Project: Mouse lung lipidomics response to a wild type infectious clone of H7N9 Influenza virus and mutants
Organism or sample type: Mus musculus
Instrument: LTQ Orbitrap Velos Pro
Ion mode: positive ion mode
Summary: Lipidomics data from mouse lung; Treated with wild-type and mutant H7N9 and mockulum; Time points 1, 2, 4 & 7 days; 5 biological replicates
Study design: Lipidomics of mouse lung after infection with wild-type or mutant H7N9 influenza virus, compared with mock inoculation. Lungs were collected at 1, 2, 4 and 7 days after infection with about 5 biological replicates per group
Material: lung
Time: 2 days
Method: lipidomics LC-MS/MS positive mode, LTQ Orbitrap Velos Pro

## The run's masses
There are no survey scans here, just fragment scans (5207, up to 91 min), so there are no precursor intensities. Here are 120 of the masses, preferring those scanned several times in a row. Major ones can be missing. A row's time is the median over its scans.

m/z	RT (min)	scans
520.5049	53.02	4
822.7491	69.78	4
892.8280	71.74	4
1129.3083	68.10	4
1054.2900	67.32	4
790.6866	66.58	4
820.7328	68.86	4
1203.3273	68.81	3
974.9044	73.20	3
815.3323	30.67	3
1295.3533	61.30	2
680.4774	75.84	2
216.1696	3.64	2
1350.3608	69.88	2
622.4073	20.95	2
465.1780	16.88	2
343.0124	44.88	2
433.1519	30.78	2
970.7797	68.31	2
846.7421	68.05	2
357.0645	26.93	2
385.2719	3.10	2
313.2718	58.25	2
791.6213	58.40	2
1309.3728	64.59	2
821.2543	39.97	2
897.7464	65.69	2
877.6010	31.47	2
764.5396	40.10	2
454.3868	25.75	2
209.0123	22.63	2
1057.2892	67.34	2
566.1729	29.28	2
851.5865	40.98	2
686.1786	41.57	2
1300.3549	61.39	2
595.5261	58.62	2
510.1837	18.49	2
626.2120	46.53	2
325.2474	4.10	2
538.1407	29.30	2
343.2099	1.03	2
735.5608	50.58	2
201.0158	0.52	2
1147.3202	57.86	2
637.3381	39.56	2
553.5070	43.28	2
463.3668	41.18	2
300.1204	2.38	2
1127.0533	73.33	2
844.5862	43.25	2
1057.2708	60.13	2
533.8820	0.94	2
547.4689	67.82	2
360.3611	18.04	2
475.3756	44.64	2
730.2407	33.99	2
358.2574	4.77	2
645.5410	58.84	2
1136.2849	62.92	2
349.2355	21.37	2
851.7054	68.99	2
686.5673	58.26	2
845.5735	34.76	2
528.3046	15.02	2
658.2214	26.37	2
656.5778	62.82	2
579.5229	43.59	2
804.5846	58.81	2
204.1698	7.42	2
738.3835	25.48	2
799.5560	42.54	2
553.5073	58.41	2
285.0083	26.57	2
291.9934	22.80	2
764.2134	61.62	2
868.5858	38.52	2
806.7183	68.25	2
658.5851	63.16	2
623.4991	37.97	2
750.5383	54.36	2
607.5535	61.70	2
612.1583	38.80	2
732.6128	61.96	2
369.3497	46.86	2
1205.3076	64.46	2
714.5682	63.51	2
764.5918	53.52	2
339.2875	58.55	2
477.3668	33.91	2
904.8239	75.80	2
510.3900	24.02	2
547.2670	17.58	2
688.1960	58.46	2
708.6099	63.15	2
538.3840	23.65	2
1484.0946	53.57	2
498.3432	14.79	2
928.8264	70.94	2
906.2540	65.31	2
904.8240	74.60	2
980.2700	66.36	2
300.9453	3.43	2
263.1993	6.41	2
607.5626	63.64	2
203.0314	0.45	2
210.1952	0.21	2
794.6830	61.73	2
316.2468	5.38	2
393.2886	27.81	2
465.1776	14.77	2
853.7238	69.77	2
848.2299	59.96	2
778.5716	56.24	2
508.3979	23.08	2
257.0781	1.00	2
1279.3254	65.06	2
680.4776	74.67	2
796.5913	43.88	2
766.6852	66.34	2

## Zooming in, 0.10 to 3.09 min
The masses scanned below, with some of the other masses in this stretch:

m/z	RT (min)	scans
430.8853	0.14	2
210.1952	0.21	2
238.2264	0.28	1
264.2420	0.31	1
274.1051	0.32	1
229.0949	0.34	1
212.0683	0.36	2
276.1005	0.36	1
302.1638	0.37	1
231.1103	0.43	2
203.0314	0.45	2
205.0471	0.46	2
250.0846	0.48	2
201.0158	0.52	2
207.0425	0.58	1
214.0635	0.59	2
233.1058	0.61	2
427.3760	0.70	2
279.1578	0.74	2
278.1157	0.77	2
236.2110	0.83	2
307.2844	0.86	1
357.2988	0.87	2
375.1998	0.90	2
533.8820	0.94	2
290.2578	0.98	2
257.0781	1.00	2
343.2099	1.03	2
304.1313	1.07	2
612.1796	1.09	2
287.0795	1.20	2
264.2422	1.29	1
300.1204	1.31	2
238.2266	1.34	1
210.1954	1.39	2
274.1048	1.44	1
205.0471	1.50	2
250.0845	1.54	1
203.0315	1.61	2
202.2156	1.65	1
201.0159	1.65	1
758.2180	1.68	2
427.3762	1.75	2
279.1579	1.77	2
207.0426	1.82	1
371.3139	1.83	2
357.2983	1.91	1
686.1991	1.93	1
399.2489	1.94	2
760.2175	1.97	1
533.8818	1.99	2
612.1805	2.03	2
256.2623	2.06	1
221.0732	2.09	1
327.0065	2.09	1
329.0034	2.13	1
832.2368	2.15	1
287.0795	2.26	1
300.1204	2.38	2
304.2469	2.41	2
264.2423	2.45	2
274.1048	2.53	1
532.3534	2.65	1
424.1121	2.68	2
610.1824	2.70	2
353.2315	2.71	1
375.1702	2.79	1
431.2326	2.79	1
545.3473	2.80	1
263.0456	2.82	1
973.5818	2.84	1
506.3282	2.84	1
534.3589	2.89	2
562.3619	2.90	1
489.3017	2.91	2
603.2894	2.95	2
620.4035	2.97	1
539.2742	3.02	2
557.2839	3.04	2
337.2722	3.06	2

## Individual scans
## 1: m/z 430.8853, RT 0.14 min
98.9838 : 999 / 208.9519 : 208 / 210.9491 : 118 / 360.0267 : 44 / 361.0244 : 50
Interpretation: Reads as inorganic or metal-containing ion. Confidence 0.80.

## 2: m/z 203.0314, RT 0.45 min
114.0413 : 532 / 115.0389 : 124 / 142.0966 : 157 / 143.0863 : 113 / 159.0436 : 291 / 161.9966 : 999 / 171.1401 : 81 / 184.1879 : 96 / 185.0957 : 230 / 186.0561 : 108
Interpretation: Small ions: 115.0389 C5H7O3+.

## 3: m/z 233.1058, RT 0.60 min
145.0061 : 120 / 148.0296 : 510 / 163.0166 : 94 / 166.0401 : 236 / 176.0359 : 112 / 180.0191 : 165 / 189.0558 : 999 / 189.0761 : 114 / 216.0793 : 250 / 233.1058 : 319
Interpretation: Precursor loses NH3 to 216.0793. Tentative formulas, best first: C16H13N2+ 0.89; C8H17N4O2S+ 0.11. The first would be C16H12N2 as [M+H]+.

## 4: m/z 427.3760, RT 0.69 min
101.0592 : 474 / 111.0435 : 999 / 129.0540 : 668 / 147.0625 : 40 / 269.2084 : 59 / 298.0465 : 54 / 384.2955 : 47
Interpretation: Tentative formulas, best first: C26H51O4+ 0.51. The first would be C26H50O4 as [M+H]+. If C26H51O4+: fragments: 129.0540 C6H9O3+, 111.0435 C6H7O2+, 101.0592 C5H9O2+.

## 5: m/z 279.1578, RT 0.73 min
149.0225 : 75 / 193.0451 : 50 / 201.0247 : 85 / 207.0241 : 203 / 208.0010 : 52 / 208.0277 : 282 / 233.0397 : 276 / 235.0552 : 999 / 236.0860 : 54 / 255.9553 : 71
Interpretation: Ion formula probably C16H23O4+. This scan alone may not settle the call.

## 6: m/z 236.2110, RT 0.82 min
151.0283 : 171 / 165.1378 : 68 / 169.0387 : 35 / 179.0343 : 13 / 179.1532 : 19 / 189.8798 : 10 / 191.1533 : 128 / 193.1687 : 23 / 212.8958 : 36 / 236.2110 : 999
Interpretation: Precursor loses C2H7N to 191.1533. Small ions: 165.1378 C10H17N2+.

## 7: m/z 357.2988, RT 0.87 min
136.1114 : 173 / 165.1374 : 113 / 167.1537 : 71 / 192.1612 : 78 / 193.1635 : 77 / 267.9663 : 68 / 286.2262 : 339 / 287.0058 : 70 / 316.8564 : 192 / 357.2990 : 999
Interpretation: Ion formula probably C21H41O4+. This scan alone may not settle the call.

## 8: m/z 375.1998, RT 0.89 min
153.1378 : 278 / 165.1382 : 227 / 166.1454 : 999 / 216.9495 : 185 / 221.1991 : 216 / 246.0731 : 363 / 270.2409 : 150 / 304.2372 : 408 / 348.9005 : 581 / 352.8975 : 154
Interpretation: Small ions: 165.1382 C10H17N2+, 153.1378 C9H17N2+.

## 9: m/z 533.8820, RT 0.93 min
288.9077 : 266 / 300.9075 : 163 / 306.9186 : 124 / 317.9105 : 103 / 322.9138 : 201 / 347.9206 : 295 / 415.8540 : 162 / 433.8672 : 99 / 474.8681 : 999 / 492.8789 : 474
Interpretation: Reads as inorganic or metal-containing ion. Confidence 0.80.

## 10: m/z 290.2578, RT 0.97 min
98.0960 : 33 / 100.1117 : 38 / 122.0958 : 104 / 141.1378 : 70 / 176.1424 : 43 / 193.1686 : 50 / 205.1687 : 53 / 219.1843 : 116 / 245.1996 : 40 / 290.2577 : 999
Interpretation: Precursor loses C2H7N to 245.1996. Small ions: 141.1378 C8H17N2+, 122.0958 C8H12N+, 100.1117 C6H14N+, 98.0960 C6H12N+. Tentative formulas, best first: C18H32N3+ 0.44.

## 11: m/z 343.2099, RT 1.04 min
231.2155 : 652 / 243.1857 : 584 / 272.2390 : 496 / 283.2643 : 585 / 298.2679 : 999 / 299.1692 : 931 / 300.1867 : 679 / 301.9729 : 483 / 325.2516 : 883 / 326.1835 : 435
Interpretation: Precursor loses NH3 to 326.1835.

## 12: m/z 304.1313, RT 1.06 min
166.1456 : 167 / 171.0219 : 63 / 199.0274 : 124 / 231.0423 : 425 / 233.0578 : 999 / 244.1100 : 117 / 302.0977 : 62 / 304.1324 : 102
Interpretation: Precursor loses C2H4O2 to 244.1100. Tentative formulas, best first: C20H18NO2+ 0.85; C12H22N3O4S+ 0.14. The first would be C20H17NO2 as [M+H]+. If C20H18NO2+: assigned ions: 244.1100 C18H14N+, 233.0578 C16H9O2+.

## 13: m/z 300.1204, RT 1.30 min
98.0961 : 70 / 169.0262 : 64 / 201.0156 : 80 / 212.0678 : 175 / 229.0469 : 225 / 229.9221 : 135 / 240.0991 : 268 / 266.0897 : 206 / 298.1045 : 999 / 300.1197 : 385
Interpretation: Precursor loses C2H4O2 to 240.0991. Small ions: 98.0961 C6H12N+. Tentative formulas, best first: C10H23NO7P+ 0.14.

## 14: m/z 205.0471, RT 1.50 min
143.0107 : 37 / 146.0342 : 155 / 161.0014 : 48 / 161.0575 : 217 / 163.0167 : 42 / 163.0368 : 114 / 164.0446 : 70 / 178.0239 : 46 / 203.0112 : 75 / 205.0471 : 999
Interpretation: Precursor loses C2H2O to 163.0368, CO2 to 161.0575. Tentative formulas, best first: C5H10N4O3P+ 0.29; C6H10ClN4O2+ 0.19.

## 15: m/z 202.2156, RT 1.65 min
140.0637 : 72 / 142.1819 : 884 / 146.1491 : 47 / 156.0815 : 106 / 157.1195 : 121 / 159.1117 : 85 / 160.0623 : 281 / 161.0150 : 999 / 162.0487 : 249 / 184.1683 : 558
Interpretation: Ion formula probably C12H28NO+. Much of the strong signal is not assigned to this ion.

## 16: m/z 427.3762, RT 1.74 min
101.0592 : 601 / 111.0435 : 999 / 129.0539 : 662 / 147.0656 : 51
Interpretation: Likely formula C26H50O4 ([M+H]+, ion C26H51O4+). Confidence 0.99. Likely class: Fatty Acyls.
Annotated peaks:
  129.0539 C6H9O3+
  111.0435 C6H7O2+
  101.0592 C5H9O2+
Structure candidates for C26H50O4 [M+H]+, most likely first:
  bis(8-methylnonyl) hexanedioate, CC(C)CCCCCCCOC(=O)CCCCC(=O)OCCCCCCCC(C)C: 21%
  didecyl hexanedioate, CCCCCCCCCCOC(=O)CCCCC(=O)OCCCCCCCCCC: 8%
  bis(5-methyl-2-propan-2-ylhexyl) hexanedioate, CC(C)CCC(COC(=O)CCCCC(=O)OCC(CCC(C)C)C(C)C)C(C)C: 3%
  something else: 68%

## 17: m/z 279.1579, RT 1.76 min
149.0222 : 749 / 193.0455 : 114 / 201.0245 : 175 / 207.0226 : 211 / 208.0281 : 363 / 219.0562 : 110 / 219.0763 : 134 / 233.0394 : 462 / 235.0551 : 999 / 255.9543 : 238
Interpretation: Ion formula probably C16H23O4+. This scan alone may not settle the call.

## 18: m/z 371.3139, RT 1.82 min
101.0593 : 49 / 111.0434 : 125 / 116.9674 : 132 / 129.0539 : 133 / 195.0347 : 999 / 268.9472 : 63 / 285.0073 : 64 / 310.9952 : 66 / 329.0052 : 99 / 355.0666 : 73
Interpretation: Composition C22H43O4+; not identified further. Much of the strong signal is not assigned to this ion.

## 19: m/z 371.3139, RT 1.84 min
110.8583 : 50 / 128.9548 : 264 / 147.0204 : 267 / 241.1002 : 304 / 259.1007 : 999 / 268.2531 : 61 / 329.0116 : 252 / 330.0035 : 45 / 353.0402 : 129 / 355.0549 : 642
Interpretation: Composition C22H43O4+; not identified further. This scan alone may not settle the call. Much of the strong signal is not assigned to this ion.

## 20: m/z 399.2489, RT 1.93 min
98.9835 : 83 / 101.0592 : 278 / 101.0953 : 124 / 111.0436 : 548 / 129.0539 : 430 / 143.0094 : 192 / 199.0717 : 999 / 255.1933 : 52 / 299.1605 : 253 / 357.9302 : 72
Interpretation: [M+H]+ of C18H39O7P; probably Tri(butoxyethyl)phosphate, CCCCOCCOP(=O)(OCCOCCCC)OCCOCCCC or a near isomer. Confidence 0.84. Likely class: Organic phosphoric acids and derivatives.
Annotated peaks:
  299.1605 C12H28O6P+
  255.1933 C15H27O3+
  199.0717 C6H16O5P+
  143.0094 C2H8O5P+
  129.0539 C6H9O3+
  111.0436 C6H7O2+
  101.0953 C6H13O+
  101.0592 C5H9O2+
  98.9835 H4O4P+
Structure candidates for C18H39O7P [M+H]+, most likely first:
  Tri(butoxyethyl)phosphate, CCCCOCCOP(=O)(OCCOCCCC)OCCOCCCC: 42%
  something else: 58%

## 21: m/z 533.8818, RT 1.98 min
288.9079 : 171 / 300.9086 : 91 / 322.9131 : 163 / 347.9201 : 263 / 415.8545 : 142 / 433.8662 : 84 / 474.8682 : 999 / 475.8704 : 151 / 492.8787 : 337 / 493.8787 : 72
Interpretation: Reads as inorganic or metal-containing ion. Confidence 0.80.

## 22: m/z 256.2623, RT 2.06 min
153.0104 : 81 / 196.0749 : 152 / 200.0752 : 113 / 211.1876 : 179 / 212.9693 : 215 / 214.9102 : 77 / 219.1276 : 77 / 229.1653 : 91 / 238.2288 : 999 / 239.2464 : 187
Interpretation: Composition C16H34NO+; not identified further. Confidence 0.91.

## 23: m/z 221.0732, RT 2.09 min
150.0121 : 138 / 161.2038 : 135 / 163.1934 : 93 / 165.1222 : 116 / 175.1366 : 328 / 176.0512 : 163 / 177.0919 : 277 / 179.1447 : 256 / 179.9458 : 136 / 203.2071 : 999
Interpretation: Precursor loses CH3NO to 176.0512.

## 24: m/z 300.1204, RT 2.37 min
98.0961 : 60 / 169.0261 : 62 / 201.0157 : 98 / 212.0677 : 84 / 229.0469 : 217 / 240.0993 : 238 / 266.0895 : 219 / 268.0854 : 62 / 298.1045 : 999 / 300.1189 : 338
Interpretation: Precursor loses C2H4O2 to 240.0993. Small ions: 98.0961 C6H12N+. Tentative formulas, best first: C10H23NO7P+ 0.14.

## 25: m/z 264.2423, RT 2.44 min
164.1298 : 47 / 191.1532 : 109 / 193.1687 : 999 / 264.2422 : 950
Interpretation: Tentative formulas, best first: C16H30N3+ 0.76. The first would be C16H29N3 as [M+H]+. If C16H30N3+: fragments: 193.1687 C12H21N2+, 191.1532 C12H19N2+.

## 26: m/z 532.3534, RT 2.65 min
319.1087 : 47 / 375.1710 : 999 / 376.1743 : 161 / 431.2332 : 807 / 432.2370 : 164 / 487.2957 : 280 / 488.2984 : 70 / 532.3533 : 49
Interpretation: Precursor loses C2H7N to 487.2957. Tentative formulas, best first: C38H46NO+ 0.51; C30H50N3O3S+ 0.16. The first would be C38H45NO as [M+H]+. If C38H46NO+: fragments: 487.2957 C36H39O+, 431.2332 C32H31O+, 375.1710 C28H23O+, 319.1087 C24H15O+.

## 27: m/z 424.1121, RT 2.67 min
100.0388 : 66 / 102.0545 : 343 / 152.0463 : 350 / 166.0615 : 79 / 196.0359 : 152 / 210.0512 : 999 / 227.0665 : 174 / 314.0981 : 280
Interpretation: Small ions: 102.0545 C4H8NO2+, 100.0388 C4H6NO2+. Tentative formulas, best first: C20H23ClNO7+ 0.19.

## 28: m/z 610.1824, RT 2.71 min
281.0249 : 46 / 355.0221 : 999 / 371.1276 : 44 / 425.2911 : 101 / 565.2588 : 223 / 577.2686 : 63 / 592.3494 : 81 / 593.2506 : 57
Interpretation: Reads as siloxane background ion. This scan alone may not settle the call. Confidence 0.93.

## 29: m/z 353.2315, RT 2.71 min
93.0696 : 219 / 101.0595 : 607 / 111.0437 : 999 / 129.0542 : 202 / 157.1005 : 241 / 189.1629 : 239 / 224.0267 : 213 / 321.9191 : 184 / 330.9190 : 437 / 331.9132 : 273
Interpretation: Small ions: 129.0542 C6H9O3+, 111.0437 C6H7O2+, 101.0595 C5H9O2+, 93.0696 C7H9+.

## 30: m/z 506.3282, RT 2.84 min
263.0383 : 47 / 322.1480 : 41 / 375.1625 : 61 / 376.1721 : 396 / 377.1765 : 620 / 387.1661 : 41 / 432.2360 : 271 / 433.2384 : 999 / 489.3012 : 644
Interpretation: Precursor loses NH3 to 489.3012.

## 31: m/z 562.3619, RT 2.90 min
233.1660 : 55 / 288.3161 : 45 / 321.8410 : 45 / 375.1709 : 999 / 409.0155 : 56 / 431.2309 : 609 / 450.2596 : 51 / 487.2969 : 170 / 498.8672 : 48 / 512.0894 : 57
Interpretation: Tentative formulas, best first: C32H53NO5P+ 0.26.

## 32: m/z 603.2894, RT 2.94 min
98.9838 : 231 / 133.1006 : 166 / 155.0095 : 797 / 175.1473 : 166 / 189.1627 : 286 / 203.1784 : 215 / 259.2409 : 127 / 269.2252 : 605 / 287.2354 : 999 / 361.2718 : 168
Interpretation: Ion formula probably C29H48O11P+. Confidence 0.73.
Annotated peaks:
  361.2718 C23H37O3+
  287.2354 C20H31O+
  269.2252 C20H29+
  259.2409 C19H31+
  203.1784 C15H23+
  189.1627 C14H21+
  175.1473 C13H19+
  155.0095 C3H8O5P+
  133.1006 C10H13+
  98.9838 H4O4P+

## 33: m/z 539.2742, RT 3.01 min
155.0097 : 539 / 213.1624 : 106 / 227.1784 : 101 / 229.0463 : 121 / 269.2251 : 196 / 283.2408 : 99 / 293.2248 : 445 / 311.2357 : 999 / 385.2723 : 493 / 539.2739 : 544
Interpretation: Ion formula probably C28H44O8P+. Another ion of the same compound would help confirm this. Confidence 0.81.
Annotated peaks:
  539.2739 C28H44O8P+ precursor
  385.2723 C25H37O3+
  311.2357 C22H31O+
  293.2248 C22H29+
  283.2408 C21H31+
  269.2251 C20H29+
  229.0463 C6H14O7P+
  227.1784 C17H23+
  213.1624 C16H21+
  155.0097 C3H8O5P+

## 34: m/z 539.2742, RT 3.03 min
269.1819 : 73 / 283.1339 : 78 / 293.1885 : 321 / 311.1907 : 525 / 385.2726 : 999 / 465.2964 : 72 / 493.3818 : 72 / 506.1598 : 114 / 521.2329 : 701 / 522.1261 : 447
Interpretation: A weak lead: LPG 22:6, C28H45O9P, [M+H-H2O]+. Another ion of the same compound would help confirm this. Confidence 0.50.
Annotated peaks:
  385.2726 C25H37O3+
  293.1885 C21H25O+

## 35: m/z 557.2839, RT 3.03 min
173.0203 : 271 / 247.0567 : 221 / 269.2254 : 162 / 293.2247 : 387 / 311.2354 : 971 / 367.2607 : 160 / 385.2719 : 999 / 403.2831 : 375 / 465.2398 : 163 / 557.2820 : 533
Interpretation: Comes out with scan 34, and together they fit one molecule, C28H45O9P, as [M+H-H2O]+ there and [M+H]+ here. Probably LPG 22:6, C28H45O9P, as [M+H]+. Confidence 0.83.
Annotated peaks:
  557.2820 C28H46O9P+ precursor
  465.2398 C25H38O6P+
  403.2831 C25H39O4+
  311.2354 C22H31O+
  293.2247 C22H29+
  269.2254 C20H29+
  247.0567 C6H16O8P+
  173.0203 C3H10O6P+

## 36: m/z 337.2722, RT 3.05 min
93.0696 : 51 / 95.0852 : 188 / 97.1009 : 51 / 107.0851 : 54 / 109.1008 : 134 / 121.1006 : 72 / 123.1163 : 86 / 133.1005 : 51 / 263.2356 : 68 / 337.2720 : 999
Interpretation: Probably MG 18:2, C21H38O4, as [M+H-H2O]+. Confidence 0.72.
Annotated peaks:
  337.2720 C21H37O3+ precursor
  263.2356 C18H31O+
  133.1005 C10H13+
  123.1163 C9H15+
  121.1006 C9H13+
  109.1008 C8H13+
  107.0851 C8H11+
  97.1009 C7H13+
  95.0852 C7H11+
  93.0696 C7H9+

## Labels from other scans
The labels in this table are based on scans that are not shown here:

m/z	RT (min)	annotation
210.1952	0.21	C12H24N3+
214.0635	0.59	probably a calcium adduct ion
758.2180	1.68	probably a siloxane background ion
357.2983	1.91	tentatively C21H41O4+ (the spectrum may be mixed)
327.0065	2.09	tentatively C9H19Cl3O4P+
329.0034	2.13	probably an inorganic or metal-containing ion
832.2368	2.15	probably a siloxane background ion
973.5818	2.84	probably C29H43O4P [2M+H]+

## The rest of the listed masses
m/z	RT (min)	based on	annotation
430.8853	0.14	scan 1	probably an inorganic or metal-containing ion
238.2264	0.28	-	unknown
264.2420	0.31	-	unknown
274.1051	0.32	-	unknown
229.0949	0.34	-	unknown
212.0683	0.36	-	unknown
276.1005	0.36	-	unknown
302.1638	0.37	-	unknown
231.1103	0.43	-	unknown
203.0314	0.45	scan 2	unknown
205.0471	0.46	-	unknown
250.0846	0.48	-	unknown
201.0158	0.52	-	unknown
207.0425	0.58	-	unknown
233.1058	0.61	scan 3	unknown
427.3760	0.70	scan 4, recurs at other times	unknown (perhaps background, or a peak's tail)
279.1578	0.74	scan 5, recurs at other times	tentatively C16H23O4+ (perhaps background, or a peak's tail)
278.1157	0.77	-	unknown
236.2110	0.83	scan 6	unknown
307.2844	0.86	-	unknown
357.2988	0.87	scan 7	tentatively C21H41O4+
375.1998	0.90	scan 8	unknown
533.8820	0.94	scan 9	probably an inorganic or metal-containing ion
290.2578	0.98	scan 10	unknown
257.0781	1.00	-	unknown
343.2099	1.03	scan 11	unknown
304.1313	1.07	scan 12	unknown
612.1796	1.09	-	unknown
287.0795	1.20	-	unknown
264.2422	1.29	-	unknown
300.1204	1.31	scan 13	unknown
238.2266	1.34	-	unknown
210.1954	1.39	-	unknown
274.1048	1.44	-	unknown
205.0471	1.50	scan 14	unknown
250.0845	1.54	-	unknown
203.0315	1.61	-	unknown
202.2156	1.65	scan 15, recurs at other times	tentatively C12H28NO+ (the spectrum may be mixed) (perhaps background, or a peak's tail)
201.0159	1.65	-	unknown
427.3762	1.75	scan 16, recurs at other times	probably C26H50O4 [M+H]+ (perhaps background, or a peak's tail)
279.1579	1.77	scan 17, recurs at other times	tentatively C16H23O4+ (perhaps background, or a peak's tail)
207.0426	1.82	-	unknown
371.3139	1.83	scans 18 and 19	probably C22H43O4+ (the spectrum may be mixed)
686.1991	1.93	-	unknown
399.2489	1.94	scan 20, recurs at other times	likely Tri(butoxyethyl)phosphate or an isomer, C18H39O7P [M+H]+, usually a lab contaminant (perhaps background, or a peak's tail)
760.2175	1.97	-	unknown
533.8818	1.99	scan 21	probably an inorganic or metal-containing ion
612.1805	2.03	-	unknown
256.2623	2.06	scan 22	C16H34NO+
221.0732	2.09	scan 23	unknown
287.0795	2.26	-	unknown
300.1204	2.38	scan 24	unknown
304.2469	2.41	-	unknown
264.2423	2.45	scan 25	unknown
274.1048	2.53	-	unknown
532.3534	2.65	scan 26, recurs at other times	unknown (perhaps background, or a peak's tail)
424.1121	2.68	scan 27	unknown
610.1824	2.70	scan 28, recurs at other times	probably a siloxane background ion (perhaps background, or a peak's tail)
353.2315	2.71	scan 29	unknown
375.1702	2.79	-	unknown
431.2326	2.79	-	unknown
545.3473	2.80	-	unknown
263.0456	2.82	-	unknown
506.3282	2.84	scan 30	unknown
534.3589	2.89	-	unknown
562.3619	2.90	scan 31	unknown
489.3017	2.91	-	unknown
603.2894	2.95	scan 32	tentatively C29H48O11P+
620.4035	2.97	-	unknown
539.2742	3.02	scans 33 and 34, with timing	probably [M+H-H2O]+ of the molecule that gives 557.2839 (likely LPG 22:6)
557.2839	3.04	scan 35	likely LPG 22:6, C28H45O9P [M+H]+
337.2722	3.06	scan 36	likely MG 18:2, C21H38O4 [M+H-H2O]+

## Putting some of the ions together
- At 3.04 min, 2 masses probably come from one molecule, likely LPG 22:6 (C28H45O9P): 557.2839 [M+H]+ and 539.2742 [M+H-H2O]+.